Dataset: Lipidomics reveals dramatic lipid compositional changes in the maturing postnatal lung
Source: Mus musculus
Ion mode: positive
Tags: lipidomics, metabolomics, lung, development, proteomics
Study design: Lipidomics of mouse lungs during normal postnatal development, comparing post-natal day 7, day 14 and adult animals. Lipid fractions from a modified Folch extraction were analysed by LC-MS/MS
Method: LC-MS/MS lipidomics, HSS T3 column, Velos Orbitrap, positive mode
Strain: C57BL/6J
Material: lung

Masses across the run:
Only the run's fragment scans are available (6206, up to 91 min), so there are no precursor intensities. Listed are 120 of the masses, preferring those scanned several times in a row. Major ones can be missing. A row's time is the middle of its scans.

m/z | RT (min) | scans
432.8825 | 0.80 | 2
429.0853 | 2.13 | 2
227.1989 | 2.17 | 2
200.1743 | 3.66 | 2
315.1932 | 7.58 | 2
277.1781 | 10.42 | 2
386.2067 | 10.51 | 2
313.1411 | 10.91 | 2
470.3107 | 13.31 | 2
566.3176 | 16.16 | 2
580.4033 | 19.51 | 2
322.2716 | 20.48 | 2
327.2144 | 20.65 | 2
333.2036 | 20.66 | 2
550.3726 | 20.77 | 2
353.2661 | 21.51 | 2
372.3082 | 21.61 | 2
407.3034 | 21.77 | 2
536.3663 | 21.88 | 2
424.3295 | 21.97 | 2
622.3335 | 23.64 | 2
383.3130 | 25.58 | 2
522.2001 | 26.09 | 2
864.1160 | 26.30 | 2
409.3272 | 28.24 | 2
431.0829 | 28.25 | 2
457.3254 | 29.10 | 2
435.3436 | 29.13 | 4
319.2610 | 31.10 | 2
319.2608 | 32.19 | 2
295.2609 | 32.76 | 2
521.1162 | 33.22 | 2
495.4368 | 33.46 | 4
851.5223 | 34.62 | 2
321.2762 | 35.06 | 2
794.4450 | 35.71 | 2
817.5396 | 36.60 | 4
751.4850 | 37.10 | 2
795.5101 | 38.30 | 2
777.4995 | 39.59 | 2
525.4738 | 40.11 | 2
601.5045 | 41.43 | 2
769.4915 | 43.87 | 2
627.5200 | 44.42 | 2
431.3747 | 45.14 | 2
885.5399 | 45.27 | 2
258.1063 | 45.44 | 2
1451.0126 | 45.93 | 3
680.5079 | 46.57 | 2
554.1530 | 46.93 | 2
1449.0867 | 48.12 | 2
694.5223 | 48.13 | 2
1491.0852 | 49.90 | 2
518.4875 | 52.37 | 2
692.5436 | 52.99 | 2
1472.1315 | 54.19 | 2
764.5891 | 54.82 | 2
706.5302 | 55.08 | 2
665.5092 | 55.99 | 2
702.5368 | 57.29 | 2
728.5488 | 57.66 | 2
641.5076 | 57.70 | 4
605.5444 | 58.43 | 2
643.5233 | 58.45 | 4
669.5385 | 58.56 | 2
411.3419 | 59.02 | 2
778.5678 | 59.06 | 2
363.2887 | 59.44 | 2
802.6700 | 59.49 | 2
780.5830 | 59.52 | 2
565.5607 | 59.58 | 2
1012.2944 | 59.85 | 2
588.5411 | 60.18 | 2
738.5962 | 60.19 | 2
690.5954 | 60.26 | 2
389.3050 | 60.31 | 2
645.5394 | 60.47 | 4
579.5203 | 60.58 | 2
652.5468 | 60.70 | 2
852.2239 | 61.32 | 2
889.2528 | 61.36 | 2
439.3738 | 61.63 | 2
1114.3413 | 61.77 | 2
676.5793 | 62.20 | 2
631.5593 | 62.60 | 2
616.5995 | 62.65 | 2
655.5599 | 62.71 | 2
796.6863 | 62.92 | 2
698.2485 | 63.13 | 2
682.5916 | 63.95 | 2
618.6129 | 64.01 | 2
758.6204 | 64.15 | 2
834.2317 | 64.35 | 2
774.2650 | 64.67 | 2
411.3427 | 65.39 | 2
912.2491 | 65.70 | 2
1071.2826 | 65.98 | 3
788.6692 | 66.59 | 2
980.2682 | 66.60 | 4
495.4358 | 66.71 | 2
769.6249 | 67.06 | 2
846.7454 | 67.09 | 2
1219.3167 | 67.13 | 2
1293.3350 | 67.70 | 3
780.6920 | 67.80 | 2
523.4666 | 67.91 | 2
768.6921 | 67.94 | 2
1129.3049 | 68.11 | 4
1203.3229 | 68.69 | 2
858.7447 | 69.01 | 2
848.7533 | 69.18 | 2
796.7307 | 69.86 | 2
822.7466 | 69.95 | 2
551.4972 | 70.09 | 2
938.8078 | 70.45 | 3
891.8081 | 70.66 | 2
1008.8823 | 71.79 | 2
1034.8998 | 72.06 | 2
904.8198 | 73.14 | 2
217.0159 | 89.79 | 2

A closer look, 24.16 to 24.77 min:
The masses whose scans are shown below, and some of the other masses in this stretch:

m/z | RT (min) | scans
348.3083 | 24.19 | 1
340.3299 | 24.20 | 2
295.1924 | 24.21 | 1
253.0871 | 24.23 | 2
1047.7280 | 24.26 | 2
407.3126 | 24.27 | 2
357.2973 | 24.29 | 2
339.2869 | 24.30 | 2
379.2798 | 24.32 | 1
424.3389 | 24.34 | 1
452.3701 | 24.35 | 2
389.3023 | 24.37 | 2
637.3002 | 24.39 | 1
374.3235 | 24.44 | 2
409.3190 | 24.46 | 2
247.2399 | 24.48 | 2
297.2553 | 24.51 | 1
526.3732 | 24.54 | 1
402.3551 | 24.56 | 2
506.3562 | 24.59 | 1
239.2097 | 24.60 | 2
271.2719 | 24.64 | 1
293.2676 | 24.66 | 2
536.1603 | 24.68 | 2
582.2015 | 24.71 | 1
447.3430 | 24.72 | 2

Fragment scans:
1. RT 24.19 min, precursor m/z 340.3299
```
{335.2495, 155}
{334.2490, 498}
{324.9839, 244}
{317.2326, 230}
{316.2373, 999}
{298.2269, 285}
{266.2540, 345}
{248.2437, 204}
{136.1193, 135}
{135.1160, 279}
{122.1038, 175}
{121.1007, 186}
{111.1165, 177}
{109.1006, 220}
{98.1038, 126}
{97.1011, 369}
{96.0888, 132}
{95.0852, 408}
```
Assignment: Small ions: 135.1160 C10H15+, 121.1007 C9H13+, 111.1165 C8H15+, 109.1006 C8H13+, 97.1011 C7H13+, 95.0852 C7H11+.

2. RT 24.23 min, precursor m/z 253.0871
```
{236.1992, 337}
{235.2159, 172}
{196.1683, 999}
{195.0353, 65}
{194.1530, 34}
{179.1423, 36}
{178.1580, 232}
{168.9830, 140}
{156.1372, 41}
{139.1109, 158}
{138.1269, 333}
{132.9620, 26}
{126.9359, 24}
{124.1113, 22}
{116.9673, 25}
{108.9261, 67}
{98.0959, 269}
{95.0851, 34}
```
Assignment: No annotation.

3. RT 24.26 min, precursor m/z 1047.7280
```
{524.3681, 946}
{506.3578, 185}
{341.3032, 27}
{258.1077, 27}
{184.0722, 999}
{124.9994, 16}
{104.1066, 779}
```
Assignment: The ion is C52H109N2O14P2+. Likely class: Glycerophospholipids.
Peak formulas, by exact mass:
184.0722 C5H15NO4P+
104.1066 C5H14NO+

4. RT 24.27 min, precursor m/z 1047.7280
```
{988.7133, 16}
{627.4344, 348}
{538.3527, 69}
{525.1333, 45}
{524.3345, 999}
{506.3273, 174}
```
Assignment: The ion is C52H109N2O14P2+. This scan alone may not settle the call. Some main peaks are unassigned, so the spectrum may be mixed.

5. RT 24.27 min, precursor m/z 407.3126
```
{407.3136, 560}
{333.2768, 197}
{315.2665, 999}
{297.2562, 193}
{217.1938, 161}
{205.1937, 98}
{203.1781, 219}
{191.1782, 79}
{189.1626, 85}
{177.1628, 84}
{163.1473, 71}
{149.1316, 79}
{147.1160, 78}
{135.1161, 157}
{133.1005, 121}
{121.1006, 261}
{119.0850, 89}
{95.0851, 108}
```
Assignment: Likely formula C25H42O4 ([M+H]+, ion C25H43O4+).
Peak formulas, by exact mass:
407.3136 C25H43O4+ (precursor)
333.2768 C22H37O2+ (C3H6O2 lost)
315.2665 C22H35O+ (C3H8O3 lost)
297.2562 C22H33+
217.1938 C16H25+ (C9H18O4 lost)
205.1937 C15H25+
203.1781 C15H23+
191.1782 C14H23+
189.1626 C14H21+
177.1628 C13H21+
163.1473 C12H19+
149.1316 C11H17+
147.1160 C11H15+
135.1161 C10H15+
133.1005 C10H13+
121.1006 C9H13+
119.0850 C9H11+
95.0851 C7H11+

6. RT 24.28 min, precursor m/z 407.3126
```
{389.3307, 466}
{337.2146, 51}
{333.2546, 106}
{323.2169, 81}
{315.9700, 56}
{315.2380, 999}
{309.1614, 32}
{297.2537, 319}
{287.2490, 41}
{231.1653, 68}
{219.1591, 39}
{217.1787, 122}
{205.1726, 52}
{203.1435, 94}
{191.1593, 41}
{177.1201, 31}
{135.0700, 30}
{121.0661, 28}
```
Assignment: The ion is C25H43O4+. This scan alone may not settle the call. Some main peaks are unassigned, so the spectrum may be mixed.

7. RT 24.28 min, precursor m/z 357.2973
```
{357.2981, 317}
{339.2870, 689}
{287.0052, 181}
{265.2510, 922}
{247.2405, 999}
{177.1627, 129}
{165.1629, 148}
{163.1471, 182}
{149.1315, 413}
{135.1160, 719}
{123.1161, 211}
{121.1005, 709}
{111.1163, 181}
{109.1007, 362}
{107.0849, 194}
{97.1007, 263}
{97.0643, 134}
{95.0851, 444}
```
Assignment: Likely formula C21H40O4 ([M+H]+, ion C21H41O4+). Likely class: Glycerolipids.
Peak formulas, by exact mass:
357.2981 C21H41O4+ (precursor)
339.2870 C21H39O3+ (H2O lost)
265.2510 C18H33O+ (C3H8O3 lost)
247.2405 C18H31+
177.1627 C13H21+
165.1629 C12H21+ (C9H20O4 lost)
163.1471 C12H19+
149.1315 C11H17+
135.1160 C10H15+
123.1161 C9H15+
121.1005 C9H13+
111.1163 C8H15+
109.1007 C8H13+
107.0849 C8H11+
97.1007 C7H13+
97.0643 C6H9O+
95.0851 C7H11+

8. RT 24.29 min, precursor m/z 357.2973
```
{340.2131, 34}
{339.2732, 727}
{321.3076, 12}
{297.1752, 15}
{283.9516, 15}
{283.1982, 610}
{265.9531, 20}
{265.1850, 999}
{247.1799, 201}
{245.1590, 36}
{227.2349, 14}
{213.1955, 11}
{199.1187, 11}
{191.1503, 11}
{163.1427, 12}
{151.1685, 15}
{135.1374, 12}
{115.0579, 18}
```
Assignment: The ion is C21H41O4+. This scan alone may not settle the call. Some main peaks are unassigned, so the spectrum may be mixed.

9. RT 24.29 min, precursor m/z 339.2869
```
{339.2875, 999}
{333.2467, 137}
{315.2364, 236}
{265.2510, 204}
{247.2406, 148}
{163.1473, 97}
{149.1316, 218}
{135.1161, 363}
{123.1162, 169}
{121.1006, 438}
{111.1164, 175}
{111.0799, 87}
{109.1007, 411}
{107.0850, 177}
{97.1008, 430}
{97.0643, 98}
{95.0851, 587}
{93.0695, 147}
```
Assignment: The ion is C21H39O3+.
Peak formulas, by exact mass:
339.2875 C21H39O3+ (precursor)
265.2510 C18H33O+ (C3H6O2 lost)
247.2406 C18H31+ (C3H8O3 lost)
163.1473 C12H19+ (C9H20O3 lost)
149.1316 C11H17+ (C10H22O3 lost)
135.1161 C10H15+
123.1162 C9H15+
121.1006 C9H13+
111.1164 C8H15+
111.0799 C7H11O+
109.1007 C8H13+
107.0850 C8H11+
97.1008 C7H13+
97.0643 C6H9O+
95.0851 C7H11+
93.0695 C7H9+

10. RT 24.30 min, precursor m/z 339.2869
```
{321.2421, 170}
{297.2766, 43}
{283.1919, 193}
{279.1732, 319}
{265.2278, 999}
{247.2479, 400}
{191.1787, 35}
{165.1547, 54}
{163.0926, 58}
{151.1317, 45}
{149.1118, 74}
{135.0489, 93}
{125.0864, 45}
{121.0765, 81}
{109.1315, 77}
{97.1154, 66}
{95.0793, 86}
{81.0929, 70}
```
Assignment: The ion is C21H39O3+. This scan alone may not settle the call. Some main peaks are unassigned, so the spectrum may be mixed.

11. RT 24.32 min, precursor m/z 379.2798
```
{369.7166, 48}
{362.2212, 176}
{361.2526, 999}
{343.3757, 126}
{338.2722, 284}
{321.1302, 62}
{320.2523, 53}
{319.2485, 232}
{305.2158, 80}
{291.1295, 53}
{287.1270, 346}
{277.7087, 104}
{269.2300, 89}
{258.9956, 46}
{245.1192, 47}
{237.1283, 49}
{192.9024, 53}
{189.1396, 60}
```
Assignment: Elutes with scan 7, and the two masses fit one molecule, C21H40O4, as [M+H]+ there and [M+Na]+ here. The ion is then C21H40NaO4+.

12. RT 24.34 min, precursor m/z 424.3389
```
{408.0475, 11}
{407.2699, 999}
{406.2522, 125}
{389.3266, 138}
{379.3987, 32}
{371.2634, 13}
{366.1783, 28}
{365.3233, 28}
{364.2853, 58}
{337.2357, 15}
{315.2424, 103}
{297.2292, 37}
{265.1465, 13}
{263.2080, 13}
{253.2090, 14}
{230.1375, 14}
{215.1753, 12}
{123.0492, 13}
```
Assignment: Tentative composition C25H46NO4+. Another ion of the same compound would help confirm this. Some main peaks are unassigned, so the spectrum may be mixed.

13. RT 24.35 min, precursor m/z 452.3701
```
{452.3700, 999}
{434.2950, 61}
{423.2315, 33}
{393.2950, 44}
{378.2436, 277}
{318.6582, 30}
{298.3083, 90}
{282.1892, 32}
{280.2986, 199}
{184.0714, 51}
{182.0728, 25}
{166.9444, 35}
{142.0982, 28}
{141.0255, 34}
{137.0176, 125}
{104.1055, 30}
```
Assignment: Tentative composition C27H50NO4+. The call may need more than this one scan.

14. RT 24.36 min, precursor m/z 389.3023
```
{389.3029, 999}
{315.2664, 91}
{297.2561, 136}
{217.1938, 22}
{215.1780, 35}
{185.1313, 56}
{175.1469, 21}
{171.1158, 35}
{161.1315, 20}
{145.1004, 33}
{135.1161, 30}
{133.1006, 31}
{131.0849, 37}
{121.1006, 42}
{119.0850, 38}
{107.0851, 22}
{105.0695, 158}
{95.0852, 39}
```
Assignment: The ion is C25H41O3+.
Peak formulas, by exact mass:
389.3029 C25H41O3+ (precursor)
315.2664 C22H35O+ (C3H6O2 lost)
297.2561 C22H33+ (C3H8O3 lost)
217.1938 C16H25+ (C9H16O3 lost)
215.1780 C16H23+ (C9H18O3 lost)
185.1313 C14H17+
175.1469 C13H19+
171.1158 C13H15+
161.1315 C12H17+
145.1004 C11H13+
135.1161 C10H15+
133.1006 C10H13+
131.0849 C10H11+
121.1006 C9H13+
119.0850 C9H11+
107.0851 C8H11+
105.0695 C8H9+
95.0852 C7H11+

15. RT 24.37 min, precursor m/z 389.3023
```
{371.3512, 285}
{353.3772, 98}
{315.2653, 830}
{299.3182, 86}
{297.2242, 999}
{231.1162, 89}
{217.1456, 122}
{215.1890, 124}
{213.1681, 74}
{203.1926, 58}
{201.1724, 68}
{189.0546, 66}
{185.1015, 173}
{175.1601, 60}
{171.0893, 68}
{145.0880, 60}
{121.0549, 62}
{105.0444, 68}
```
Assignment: The ion is C25H41O3+. This scan alone may not settle the call. Some main peaks are unassigned, so the spectrum may be mixed.

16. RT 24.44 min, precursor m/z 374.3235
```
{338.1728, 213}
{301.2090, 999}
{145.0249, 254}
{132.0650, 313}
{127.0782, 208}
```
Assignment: The ion is C21H44NO4+. This scan alone may not settle the call.

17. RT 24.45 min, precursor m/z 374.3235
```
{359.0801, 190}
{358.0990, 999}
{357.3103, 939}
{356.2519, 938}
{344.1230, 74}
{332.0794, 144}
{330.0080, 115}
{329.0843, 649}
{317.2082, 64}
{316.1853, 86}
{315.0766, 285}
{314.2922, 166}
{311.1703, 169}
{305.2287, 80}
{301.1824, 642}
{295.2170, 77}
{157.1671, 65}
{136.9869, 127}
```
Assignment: Tentative composition C21H44NO4+. This scan alone may not settle the call. Some main peaks are unassigned, so the spectrum may be mixed.

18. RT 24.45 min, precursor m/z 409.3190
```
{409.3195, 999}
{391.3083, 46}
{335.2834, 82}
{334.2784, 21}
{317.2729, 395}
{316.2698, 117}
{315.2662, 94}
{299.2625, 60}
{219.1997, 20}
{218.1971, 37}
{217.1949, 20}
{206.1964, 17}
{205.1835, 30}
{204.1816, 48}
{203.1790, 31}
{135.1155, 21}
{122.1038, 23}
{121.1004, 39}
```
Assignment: Precursor loses H2O to 391.3083. Small ions: 135.1155 C10H15+, 121.1004 C9H13+.

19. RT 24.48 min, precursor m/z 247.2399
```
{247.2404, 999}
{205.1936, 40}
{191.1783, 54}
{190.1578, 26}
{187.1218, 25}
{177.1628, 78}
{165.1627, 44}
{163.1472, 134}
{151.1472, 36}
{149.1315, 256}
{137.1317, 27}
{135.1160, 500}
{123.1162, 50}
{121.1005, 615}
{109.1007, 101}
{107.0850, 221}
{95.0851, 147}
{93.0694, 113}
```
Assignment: The ion is C18H31+.
Peak formulas, by exact mass:
247.2404 C18H31+ (precursor)
205.1936 C15H25+ (C3H6 lost)
191.1783 C14H23+ (C4H8 lost)
177.1628 C13H21+ (C5H10 lost)
165.1627 C12H21+ (C6H10 lost)
163.1472 C12H19+ (C6H12 lost)
151.1472 C11H19+ (C7H12 lost)
149.1315 C11H17+ (C7H14 lost)
137.1317 C10H17+ (C8H14 lost)
135.1160 C10H15+ (C8H16 lost)
123.1162 C9H15+ (C9H16 lost)
121.1005 C9H13+ (C9H18 lost)
109.1007 C8H13+ (C10H18 lost)
107.0850 C8H11+ (C10H20 lost)
95.0851 C7H11+ (C11H20 lost)
93.0694 C7H9+ (C11H22 lost)

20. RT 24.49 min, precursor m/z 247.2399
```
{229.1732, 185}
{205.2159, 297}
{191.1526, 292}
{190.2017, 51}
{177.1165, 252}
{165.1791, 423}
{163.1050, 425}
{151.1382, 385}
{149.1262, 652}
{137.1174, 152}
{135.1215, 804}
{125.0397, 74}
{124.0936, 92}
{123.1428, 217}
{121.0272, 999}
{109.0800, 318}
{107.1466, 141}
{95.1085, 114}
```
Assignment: The ion is C18H31+. This scan alone may not settle the call. Some main peaks are unassigned, so the spectrum may be mixed.

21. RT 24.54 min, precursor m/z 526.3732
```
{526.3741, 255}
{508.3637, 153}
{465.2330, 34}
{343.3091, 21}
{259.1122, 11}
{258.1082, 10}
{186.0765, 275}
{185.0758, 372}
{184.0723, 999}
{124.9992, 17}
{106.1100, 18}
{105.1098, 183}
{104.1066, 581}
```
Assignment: Tentative composition C26H55NO7P+. The selected precursor is its M+2 isotope peak.

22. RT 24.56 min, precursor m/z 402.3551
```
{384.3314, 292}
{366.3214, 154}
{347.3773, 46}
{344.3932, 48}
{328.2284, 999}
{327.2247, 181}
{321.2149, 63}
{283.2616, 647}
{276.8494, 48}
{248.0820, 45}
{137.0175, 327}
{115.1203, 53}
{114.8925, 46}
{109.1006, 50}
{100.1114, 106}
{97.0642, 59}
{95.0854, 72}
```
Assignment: Small ions: 109.1006 C8H13+, 100.1114 C6H14N+, 95.0854 C7H11+.

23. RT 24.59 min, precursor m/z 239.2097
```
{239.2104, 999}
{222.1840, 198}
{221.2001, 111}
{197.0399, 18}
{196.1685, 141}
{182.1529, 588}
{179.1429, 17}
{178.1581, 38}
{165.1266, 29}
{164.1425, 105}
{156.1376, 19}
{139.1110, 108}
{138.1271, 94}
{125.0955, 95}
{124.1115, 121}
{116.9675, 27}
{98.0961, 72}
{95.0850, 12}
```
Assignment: Likely formula C14H26N2O ([M+H]+, ion C14H27N2O+).
Peak formulas, by exact mass:
239.2104 C14H27N2O+ (precursor)
222.1840 C14H24NO+ (NH3 lost)
221.2001 C14H25N2+ (H2O lost)
196.1685 C12H22NO+ (C2H5N lost)
182.1529 C11H20NO+ (C3H7N lost)
178.1581 C12H20N+ (C2H7NO lost)
165.1266 C11H17O+ (C3H10N2 lost)
164.1425 C11H18N+ (C3H9NO lost)
139.1110 C9H15O+ (C5H12N2 lost)
138.1271 C9H16N+ (C5H11NO lost)
125.0955 C8H13O+ (C6H14N2 lost)
124.1115 C8H14N+ (C6H13NO lost)
98.0961 C6H12N+ (C8H15NO lost)

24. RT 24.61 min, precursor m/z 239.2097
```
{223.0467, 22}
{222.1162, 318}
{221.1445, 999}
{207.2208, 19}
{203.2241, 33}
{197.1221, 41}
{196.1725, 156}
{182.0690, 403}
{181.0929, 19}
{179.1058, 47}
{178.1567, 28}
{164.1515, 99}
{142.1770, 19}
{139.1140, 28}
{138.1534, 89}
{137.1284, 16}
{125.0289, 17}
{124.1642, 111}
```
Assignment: The ion is C14H27N2O+. This scan alone may not settle the call. Some main peaks are unassigned, so the spectrum may be mixed.

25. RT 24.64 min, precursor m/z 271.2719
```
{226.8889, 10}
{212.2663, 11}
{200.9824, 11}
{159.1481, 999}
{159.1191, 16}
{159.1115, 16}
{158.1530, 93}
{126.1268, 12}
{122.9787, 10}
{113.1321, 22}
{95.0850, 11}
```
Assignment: Likely formula C16H34N2O ([M+H]+, ion C16H35N2O+). Likely class: Organonitrogen compounds.
Peak formulas, by exact mass:
159.1481 C8H19N2O+ (C8H16 lost)
158.1530 C9H20NO+ (C7H15N lost)
Possible structures for C16H34N2O [M+H]+ (probability):
N,N-dioctylnitrous amide, CCCCCCCCN(CCCCCCCC)N=O (23%)
N,N-bis(2-ethylhexyl)nitrous amide, CCCCC(CC)CN(CC(CC)CCCC)N=O (4%)
none of these (73%)

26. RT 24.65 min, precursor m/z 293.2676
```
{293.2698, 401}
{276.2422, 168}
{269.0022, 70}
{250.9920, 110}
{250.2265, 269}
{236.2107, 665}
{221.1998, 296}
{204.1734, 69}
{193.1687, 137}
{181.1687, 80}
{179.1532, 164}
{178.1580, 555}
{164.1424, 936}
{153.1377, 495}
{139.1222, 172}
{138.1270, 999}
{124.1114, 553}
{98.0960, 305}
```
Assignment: Likely formula C17H32N4 ([M+H]+, ion C17H33N4+).
Peak formulas, by exact mass:
293.2698 C17H33N4+ (precursor)
276.2422 C17H30N3+ (NH3 lost)
250.2265 C15H28N3+ (C2H5N lost)
236.2107 C14H26N3+ (C3H7N lost)
221.1998 C14H25N2+ (C3H8N2 lost)
204.1734 C14H22N+ (C3H11N3 lost)
193.1687 C12H21N2+ (C5H12N2 lost)
181.1687 C11H21N2+ (C6H12N2 lost)
179.1532 C11H19N2+ (C6H14N2 lost)
178.1580 C12H20N+ (C5H13N3 lost)
164.1424 C11H18N+ (C6H15N3 lost)
153.1377 C9H17N2+ (C8H16N2 lost)
139.1222 C8H15N2+ (C9H18N2 lost)
138.1270 C9H16N+ (C8H17N3 lost)
124.1114 C8H14N+ (C9H19N3 lost)
98.0960 C6H12N+ (C11H21N3 lost)

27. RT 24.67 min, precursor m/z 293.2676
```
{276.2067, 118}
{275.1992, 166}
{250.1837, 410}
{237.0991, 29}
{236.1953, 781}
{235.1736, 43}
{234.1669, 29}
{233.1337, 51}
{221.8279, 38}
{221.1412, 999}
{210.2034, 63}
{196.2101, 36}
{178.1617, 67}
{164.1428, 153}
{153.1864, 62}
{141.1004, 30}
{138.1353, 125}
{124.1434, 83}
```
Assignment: The ion is C17H33N4+. This scan alone may not settle the call. Some main peaks are unassigned, so the spectrum may be mixed.

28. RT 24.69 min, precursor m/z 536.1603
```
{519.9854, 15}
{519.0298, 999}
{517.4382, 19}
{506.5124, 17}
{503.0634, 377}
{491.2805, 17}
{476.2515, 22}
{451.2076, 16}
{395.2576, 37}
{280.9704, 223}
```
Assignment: Likely siloxane background ion. This scan alone may not settle the call.

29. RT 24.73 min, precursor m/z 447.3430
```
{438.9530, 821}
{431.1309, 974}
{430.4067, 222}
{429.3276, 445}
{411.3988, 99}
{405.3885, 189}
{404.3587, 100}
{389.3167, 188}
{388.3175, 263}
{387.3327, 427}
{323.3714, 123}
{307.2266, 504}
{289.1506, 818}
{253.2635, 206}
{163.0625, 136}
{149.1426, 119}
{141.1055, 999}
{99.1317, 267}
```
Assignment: Tentative composition C28H47O4+. Some main peaks are unassigned, so the spectrum may be mixed.

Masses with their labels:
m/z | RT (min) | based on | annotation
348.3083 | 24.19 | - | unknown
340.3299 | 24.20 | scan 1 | unknown
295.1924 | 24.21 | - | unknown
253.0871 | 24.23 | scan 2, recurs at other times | unknown (perhaps background, or a peak's tail)
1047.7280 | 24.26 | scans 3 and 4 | C52H109N2O14P2+
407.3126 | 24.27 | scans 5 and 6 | probably C25H42O4 [M+H]+
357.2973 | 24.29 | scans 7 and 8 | probably C21H40O4 [M+H]+
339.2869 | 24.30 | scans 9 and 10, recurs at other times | C21H39O3+ (perhaps background, or a peak's tail)
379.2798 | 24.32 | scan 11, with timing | probably [M+Na]+ of the molecule that gives 357.2973 (C21H40O4)
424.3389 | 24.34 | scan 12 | tentatively C25H46NO4+ (the spectrum may be mixed)
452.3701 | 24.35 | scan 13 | tentatively C27H50NO4+
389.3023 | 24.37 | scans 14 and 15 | C25H41O3+
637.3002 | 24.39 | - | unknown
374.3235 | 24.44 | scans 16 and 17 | probably C21H44NO4+
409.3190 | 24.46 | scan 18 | unknown
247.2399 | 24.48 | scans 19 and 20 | C18H31+
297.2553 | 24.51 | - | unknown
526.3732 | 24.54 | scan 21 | perhaps an isotope peak of C26H55NO7P+
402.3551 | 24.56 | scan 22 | unknown
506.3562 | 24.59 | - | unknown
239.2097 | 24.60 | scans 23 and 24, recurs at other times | probably C14H26N2O [M+H]+ (perhaps background, or a peak's tail)
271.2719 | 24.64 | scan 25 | probably C16H34N2O [M+H]+
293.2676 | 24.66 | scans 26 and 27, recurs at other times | probably C17H32N4 [M+H]+ (perhaps background, or a peak's tail)
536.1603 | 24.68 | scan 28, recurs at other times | probably a siloxane background ion (perhaps background, or a peak's tail)
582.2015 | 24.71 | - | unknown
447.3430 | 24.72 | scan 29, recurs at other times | tentatively C28H47O4+ (the spectrum may be mixed) (perhaps background, or a peak's tail)

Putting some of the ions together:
- At 24.29 min, 2 masses probably come from one molecule, C21H40O4: 357.2973 [M+H]+ and 379.2798 [M+Na]+.